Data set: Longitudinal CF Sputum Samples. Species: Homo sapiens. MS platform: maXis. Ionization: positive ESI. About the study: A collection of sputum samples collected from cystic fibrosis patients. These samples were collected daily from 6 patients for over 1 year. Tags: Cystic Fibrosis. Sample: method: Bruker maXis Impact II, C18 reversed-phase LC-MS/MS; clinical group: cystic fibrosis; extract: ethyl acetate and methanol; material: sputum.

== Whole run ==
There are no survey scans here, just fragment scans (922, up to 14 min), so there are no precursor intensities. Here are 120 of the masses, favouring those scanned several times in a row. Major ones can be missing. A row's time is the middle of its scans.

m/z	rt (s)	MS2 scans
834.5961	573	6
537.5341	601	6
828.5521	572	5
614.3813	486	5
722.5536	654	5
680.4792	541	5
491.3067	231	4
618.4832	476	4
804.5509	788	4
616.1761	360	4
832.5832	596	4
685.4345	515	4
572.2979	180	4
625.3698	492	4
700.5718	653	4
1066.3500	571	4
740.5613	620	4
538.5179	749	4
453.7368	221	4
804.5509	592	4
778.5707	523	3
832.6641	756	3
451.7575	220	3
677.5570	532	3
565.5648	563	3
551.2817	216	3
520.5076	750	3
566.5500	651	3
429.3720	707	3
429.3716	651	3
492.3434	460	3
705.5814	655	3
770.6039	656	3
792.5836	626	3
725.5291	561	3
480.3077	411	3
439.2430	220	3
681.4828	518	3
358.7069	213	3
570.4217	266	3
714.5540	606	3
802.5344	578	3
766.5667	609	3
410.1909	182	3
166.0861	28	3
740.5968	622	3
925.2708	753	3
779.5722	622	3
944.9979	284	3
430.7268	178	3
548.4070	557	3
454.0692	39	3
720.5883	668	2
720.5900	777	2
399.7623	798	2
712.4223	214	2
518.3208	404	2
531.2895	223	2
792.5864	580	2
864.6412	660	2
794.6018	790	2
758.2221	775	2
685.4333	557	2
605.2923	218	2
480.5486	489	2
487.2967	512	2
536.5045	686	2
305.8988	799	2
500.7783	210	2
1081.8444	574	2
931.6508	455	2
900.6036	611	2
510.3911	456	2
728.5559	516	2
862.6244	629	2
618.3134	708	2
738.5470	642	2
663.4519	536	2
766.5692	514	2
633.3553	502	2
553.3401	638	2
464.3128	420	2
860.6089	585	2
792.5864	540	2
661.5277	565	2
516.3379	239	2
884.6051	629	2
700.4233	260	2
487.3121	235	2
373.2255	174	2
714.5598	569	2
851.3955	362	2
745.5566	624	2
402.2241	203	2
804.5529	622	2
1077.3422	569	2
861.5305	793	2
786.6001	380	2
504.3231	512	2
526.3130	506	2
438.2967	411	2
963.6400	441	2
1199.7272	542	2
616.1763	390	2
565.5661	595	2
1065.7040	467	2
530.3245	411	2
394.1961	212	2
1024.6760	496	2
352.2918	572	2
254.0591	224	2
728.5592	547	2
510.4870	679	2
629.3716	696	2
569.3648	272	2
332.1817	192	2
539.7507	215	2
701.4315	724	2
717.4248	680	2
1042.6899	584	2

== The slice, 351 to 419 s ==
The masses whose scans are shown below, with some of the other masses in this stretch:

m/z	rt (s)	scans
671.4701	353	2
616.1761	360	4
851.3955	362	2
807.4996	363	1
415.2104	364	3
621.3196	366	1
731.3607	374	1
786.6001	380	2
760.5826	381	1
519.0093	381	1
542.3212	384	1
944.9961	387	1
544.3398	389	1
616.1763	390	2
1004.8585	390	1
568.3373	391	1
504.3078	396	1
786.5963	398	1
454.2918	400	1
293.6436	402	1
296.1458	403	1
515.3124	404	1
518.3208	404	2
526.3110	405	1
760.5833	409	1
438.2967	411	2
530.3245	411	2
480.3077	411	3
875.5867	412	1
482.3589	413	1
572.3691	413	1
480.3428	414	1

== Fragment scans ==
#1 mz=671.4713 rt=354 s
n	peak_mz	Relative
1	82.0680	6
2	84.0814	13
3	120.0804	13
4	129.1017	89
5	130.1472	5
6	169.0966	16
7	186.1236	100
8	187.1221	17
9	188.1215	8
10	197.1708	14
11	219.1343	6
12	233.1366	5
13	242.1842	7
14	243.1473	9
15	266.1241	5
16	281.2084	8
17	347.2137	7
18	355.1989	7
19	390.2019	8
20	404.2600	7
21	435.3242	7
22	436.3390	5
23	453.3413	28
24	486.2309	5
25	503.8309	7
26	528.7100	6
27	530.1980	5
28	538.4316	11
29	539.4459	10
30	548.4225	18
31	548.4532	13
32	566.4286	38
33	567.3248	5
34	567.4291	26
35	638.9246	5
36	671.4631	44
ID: Ion C33H63N6O8+, likely [M+H]+ of C33H62N6O8; structure open. Confidence 0.75.
Assigned peaks:
671.4631: C33H63N6O8+ precursor
567.4291: C27H59N4O8+
566.4286: C30H56N5O5+
548.4225: C28H58N3O7+
404.2600: C20H38NO7+
187.1221: C12H15N2+
186.1236: C8H16N3O2+
169.0966: C8H13N2O2+
129.1017: C6H13N2O+
120.0804: C8H10N+
84.0814: C5H10N+

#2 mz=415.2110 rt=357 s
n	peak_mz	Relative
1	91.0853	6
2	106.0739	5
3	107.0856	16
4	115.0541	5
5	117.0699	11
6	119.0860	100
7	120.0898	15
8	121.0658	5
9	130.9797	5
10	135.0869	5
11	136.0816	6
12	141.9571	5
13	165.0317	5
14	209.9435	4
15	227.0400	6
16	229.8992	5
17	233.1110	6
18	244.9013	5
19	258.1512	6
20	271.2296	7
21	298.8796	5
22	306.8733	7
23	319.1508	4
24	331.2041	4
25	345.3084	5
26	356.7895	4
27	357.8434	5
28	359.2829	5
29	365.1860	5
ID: Ion C24H31O6+, likely [M+H]+ of C24H30O6; structure open. Confidence 0.76.
Assigned peaks:
319.1508: C18H23O5+
121.0658: C8H9O+
119.0860: C9H11+
117.0699: C9H9+
115.0541: C9H7+
107.0856: C8H11+

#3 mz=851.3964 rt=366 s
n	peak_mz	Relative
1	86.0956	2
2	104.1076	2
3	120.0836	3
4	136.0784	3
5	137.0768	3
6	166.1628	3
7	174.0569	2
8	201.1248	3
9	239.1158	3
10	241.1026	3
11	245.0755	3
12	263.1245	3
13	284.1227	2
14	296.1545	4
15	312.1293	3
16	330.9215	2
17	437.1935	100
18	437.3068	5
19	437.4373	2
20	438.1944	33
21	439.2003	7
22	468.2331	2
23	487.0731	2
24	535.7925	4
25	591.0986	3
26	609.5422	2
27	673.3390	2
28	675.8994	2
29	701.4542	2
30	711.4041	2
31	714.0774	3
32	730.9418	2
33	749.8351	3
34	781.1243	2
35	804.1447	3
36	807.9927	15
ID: Appears at about the same time as scan 2, and together they fit one molecule, C24H30O6, as [M+H]+ there and [2M+Na]+ here. That would make the ion C48H60NaO12+.

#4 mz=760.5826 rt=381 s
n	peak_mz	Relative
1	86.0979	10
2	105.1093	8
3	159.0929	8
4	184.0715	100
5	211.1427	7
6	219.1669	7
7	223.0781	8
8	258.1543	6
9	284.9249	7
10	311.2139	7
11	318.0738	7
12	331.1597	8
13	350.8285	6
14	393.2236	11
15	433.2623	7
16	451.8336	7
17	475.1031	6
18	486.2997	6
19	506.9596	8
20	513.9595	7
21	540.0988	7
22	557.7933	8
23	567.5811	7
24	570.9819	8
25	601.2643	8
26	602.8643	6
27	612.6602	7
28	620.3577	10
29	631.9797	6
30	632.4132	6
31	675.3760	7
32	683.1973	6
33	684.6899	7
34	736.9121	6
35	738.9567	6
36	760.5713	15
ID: Fragments are those of a phosphatidylcholine. Mass fits PC 34:1, C42H82NO8P, as [M+H]+.
Assigned peaks:
567.5811: C41H75+

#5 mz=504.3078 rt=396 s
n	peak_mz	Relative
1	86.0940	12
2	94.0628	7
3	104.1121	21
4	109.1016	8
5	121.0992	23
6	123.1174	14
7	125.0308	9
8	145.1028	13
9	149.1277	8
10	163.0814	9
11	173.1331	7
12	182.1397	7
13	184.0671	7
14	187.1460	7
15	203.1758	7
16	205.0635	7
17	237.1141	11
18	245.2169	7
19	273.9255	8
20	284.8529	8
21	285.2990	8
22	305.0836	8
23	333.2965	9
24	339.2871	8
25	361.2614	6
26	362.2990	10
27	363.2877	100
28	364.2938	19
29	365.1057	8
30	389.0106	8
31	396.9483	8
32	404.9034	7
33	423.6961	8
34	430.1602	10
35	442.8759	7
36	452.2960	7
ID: Fragments are those of a lysophosphatidylethanolamine. Mass fits LPE 20:3, C25H46NO7P, as [M+H]+.
Assigned peaks:
363.2877: C23H39O3+
339.2871: C21H39O3+
333.2965: C19H41O4+
187.1460: C14H19+
173.1331: C13H17+
123.1174: C9H15+
109.1016: C8H13+

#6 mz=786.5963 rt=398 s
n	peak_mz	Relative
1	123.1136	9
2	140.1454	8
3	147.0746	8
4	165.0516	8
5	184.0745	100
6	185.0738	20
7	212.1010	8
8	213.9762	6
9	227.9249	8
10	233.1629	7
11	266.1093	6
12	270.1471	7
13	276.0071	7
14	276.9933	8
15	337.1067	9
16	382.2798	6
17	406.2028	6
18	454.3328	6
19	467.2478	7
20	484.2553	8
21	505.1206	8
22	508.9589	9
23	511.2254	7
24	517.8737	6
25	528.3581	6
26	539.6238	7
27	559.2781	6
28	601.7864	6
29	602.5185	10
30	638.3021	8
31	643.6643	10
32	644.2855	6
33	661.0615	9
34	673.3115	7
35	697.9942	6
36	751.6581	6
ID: Lipid: PC 36:2 (C44H84NO8P, [M+H]+).
Assigned peaks:
213.9762: C3H5NO8P+

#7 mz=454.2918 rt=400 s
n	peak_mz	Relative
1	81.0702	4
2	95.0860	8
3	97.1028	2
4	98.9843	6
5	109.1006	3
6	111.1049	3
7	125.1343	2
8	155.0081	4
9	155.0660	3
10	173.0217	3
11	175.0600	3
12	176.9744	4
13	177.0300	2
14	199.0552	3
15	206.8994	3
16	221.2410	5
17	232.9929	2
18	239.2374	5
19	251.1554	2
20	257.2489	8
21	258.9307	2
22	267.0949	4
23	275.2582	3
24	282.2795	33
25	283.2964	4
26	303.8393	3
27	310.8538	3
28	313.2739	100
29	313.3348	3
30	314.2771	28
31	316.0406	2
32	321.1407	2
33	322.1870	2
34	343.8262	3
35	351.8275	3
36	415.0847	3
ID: LPE 16:0, C21H44NO7P, [M+H]+; lysophosphatidylethanolamine by its class-specific fragments.
Assigned peaks:
313.2739: C19H37O3+
283.2964: C19H39O+
282.2795: C18H36NO+
257.2489: C16H33O2+
239.2374: C16H31O+
98.9843: H4O4P+
95.0860: C7H11+
81.0702: C6H9+

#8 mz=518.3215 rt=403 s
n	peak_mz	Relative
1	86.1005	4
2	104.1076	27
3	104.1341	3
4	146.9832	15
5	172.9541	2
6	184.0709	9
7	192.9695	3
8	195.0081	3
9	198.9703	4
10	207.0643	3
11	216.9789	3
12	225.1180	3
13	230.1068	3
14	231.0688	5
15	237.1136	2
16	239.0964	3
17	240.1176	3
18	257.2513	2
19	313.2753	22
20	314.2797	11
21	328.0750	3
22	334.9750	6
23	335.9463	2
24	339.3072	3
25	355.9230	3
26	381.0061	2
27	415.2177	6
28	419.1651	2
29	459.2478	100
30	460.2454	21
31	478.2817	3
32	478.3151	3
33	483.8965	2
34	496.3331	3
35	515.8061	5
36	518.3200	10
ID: [M+Na]+ of LPC 16:0, C24H50NO7P. Confidence 0.92.
Assigned peaks:
518.3200: C24H50NNaO7P+ precursor
460.2454: C20H40NNaO7P+
459.2478: C21H41NaO7P+
415.2177: C19H37NaO6P+
146.9832: C4H4O4P+
104.1076: C5H14NO+

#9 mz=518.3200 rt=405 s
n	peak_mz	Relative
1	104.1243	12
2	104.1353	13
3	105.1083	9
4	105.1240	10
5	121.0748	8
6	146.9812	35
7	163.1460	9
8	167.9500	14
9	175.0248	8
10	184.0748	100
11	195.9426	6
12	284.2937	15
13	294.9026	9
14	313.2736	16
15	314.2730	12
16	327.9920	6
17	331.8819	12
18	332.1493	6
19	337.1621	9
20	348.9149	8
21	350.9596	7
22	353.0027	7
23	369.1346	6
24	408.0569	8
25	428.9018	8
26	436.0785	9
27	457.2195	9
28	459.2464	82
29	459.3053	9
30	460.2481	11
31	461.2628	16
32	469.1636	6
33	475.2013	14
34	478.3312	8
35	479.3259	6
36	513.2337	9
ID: Best ion formula, uncertain: C24H50NNaO7P+. Confidence 0.59.
Assigned peaks:
478.3312: C24H49NO6P+
461.2628: C21H43NaO7P+
459.2464: C21H41NaO7P+
313.2736: C19H37O3+
284.2937: C18H38NO+
146.9812: C2H5NaO4P+

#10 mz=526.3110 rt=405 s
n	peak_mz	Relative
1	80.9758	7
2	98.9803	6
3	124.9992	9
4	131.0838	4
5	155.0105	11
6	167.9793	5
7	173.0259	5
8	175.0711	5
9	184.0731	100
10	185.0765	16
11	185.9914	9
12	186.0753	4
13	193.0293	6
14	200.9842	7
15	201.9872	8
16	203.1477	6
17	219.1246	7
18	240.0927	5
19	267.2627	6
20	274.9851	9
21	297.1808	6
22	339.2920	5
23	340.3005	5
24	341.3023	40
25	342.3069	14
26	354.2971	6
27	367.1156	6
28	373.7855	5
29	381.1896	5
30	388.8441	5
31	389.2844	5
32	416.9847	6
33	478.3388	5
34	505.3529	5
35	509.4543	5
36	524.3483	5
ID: Tentatively the lipid LPS 18:0 (C24H48NO9P, [M+H]+). This scan alone may not settle the call. Confidence 0.64.
Assigned peaks:
354.2971: C21H40NO3+
341.3023: C21H41O3+
297.1808: C13H30O5P+
155.0105: C3H8O5P+
131.0838: C10H11+
124.9992: C2H6O4P+

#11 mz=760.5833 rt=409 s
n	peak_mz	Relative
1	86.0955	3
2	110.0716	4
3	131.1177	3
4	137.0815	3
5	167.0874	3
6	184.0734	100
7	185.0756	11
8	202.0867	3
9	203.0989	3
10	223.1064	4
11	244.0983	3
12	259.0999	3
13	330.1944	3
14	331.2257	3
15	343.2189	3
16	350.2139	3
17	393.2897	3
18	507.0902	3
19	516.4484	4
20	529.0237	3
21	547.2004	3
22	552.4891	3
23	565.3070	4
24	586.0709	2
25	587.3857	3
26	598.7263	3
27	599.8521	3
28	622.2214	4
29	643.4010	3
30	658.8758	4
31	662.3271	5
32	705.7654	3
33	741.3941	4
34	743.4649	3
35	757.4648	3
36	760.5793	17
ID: phosphatidylcholine; PC 34:1; C42H82NO8P; [M+H]+.

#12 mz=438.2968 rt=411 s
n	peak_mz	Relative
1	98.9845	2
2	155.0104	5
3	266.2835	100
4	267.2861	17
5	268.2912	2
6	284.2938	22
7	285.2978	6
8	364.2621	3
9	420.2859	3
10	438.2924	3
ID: C21H44NO6P, seen as [M+H]+: LPE O-16:1.
Assigned peaks:
438.2924: C21H45NO6P+ precursor
420.2859: C21H43NO5P+
364.2621: C18H39NO4P+
284.2938: C18H38NO+
266.2835: C18H36N+
155.0104: C3H8O5P+
98.9845: H4O4P+

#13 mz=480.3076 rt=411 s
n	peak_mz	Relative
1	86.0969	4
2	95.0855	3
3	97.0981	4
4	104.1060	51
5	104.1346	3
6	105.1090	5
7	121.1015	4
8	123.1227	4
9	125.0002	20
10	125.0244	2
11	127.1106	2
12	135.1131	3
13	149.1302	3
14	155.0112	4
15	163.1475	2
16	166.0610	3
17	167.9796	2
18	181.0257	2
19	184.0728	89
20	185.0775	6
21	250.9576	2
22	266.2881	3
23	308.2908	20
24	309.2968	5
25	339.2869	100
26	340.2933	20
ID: Ion formula C23H47NO7P+; adduct and structure open. Confidence 1.00. Likely class: Glycerophospholipids.
Assigned peaks:
339.2869: C21H39O3+
125.0002: C2H6O4P+
104.1060: C5H14NO+
86.0969: C5H12N+

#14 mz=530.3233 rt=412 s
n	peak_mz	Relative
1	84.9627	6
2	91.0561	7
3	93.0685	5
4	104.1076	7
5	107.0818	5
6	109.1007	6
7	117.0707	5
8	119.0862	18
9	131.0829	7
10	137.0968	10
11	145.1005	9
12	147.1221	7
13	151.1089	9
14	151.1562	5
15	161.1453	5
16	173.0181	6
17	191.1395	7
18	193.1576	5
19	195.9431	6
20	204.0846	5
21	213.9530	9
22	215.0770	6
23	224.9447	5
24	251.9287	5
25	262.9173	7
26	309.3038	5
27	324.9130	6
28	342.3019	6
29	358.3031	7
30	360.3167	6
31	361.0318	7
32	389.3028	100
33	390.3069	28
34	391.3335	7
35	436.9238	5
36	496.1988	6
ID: [M+H]+ of LPE 22:4, C27H48NO7P (rule-based lipid annotation).
Assigned peaks:
389.3028: C25H41O3+
342.3019: C20H40NO3+
193.1576: C13H21O+
145.1005: C11H13+
137.0968: C9H13O+
119.0862: C9H11+
117.0707: C9H9+
109.1007: C8H13+
93.0685: C7H9+

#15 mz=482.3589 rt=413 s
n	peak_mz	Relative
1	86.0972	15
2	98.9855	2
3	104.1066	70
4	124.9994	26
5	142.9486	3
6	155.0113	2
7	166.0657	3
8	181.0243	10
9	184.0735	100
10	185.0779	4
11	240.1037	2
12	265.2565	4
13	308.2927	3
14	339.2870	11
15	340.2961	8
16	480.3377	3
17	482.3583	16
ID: C24H52NO6P, [M+H]+: LPC O-16:0 or an isomer (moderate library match).
Assigned peaks:
482.3583: C24H53NO6P+ precursor
124.9994: C2H6O4P+
104.1066: C5H14NO+
86.0972: C5H12N+

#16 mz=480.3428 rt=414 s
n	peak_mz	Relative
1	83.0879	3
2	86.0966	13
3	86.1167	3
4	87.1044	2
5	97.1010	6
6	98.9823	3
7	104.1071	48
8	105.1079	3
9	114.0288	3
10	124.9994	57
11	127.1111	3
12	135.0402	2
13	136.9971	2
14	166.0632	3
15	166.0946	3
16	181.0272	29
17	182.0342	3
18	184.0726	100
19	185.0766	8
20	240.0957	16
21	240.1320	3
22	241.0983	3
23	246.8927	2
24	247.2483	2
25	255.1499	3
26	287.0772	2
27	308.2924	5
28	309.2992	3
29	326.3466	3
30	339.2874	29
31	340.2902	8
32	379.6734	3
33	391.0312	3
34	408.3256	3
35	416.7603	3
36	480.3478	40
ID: Ion C24H51NO6P+, likely [M+H]+ of C24H50NO6P; structure open. Confidence 0.95.
Assigned peaks:
480.3478: C24H51NO6P+ precursor
339.2874: C21H39O3+
308.2924: C20H38NO+
124.9994: C2H6O4P+
104.1071: C5H14NO+
97.1010: C7H13+
86.0966: C5H12N+

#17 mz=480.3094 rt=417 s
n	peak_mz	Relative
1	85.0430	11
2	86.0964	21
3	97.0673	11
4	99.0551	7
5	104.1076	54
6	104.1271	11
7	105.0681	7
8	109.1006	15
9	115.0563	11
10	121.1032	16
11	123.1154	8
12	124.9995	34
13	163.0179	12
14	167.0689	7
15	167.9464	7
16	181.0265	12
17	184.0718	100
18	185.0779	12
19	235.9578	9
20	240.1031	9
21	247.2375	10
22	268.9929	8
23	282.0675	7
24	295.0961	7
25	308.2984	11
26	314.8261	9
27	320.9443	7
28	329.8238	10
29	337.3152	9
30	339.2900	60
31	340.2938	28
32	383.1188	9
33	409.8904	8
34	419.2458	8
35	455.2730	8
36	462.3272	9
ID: Best ion formula, uncertain: C23H47NO7P+. Confidence 0.82.
Assigned peaks:
339.2900: C21H39O3+
295.0961: C11H20O7P+
167.0689: C9H11O3+
124.9995: C2H6O4P+
123.1154: C9H15+
109.1006: C8H13+
104.1076: C5H14NO+
86.0964: C5H12N+

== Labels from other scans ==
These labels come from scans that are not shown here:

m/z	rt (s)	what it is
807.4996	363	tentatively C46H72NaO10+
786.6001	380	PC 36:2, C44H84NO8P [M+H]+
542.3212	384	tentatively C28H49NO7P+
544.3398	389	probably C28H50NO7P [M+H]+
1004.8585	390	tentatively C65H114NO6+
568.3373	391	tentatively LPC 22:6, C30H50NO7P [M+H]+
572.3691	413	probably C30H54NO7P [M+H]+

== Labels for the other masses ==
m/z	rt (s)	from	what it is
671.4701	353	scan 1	probably C33H62N6O8 [M+H]+
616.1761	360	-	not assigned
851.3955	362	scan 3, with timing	probably [2M+Na]+ of the molecule that gives 415.2104 (C24H30O6)
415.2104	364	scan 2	probably C24H30O6 [M+H]+
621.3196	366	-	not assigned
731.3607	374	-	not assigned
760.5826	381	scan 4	PC 34:1, C42H82NO8P [M+H]+
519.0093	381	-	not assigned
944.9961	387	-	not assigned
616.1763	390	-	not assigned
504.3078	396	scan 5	LPE 20:3, C25H46NO7P [M+H]+
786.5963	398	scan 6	PC 36:2, C44H84NO8P [M+H]+
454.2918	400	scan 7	LPE 16:0, C21H44NO7P [M+H]+
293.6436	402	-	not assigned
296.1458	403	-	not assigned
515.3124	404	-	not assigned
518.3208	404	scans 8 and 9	LPC 16:0, C24H50NO7P [M+Na]+
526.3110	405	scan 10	tentatively LPS 18:0, C24H48NO9P [M+H]+
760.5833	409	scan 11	PC 34:1, C42H82NO8P [M+H]+
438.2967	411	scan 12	putatively LPE O-16:1, C21H44NO6P [M+H]+
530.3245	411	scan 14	LPE 22:4, C27H48NO7P [M+H]+
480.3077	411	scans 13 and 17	C23H47NO7P+
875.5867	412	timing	probably [2M+H]+ of the molecule that gives 438.2967 (putatively LPE O-16:1)
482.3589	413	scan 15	tentatively LPC O-16:0 or an isomer, C24H52NO6P [M+H]+
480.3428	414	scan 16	probably C24H50NO6P [M+H]+

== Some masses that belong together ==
- At 364 s, 2 masses probably come from one molecule, C24H30O6: 415.2104 [M+H]+ and 851.3955 [2M+Na]+.
- At 411 s, 2 masses probably come from one molecule, putatively LPE O-16:1 (C21H44NO6P): 438.2967 [M+H]+ and 875.5867 [2M+H]+.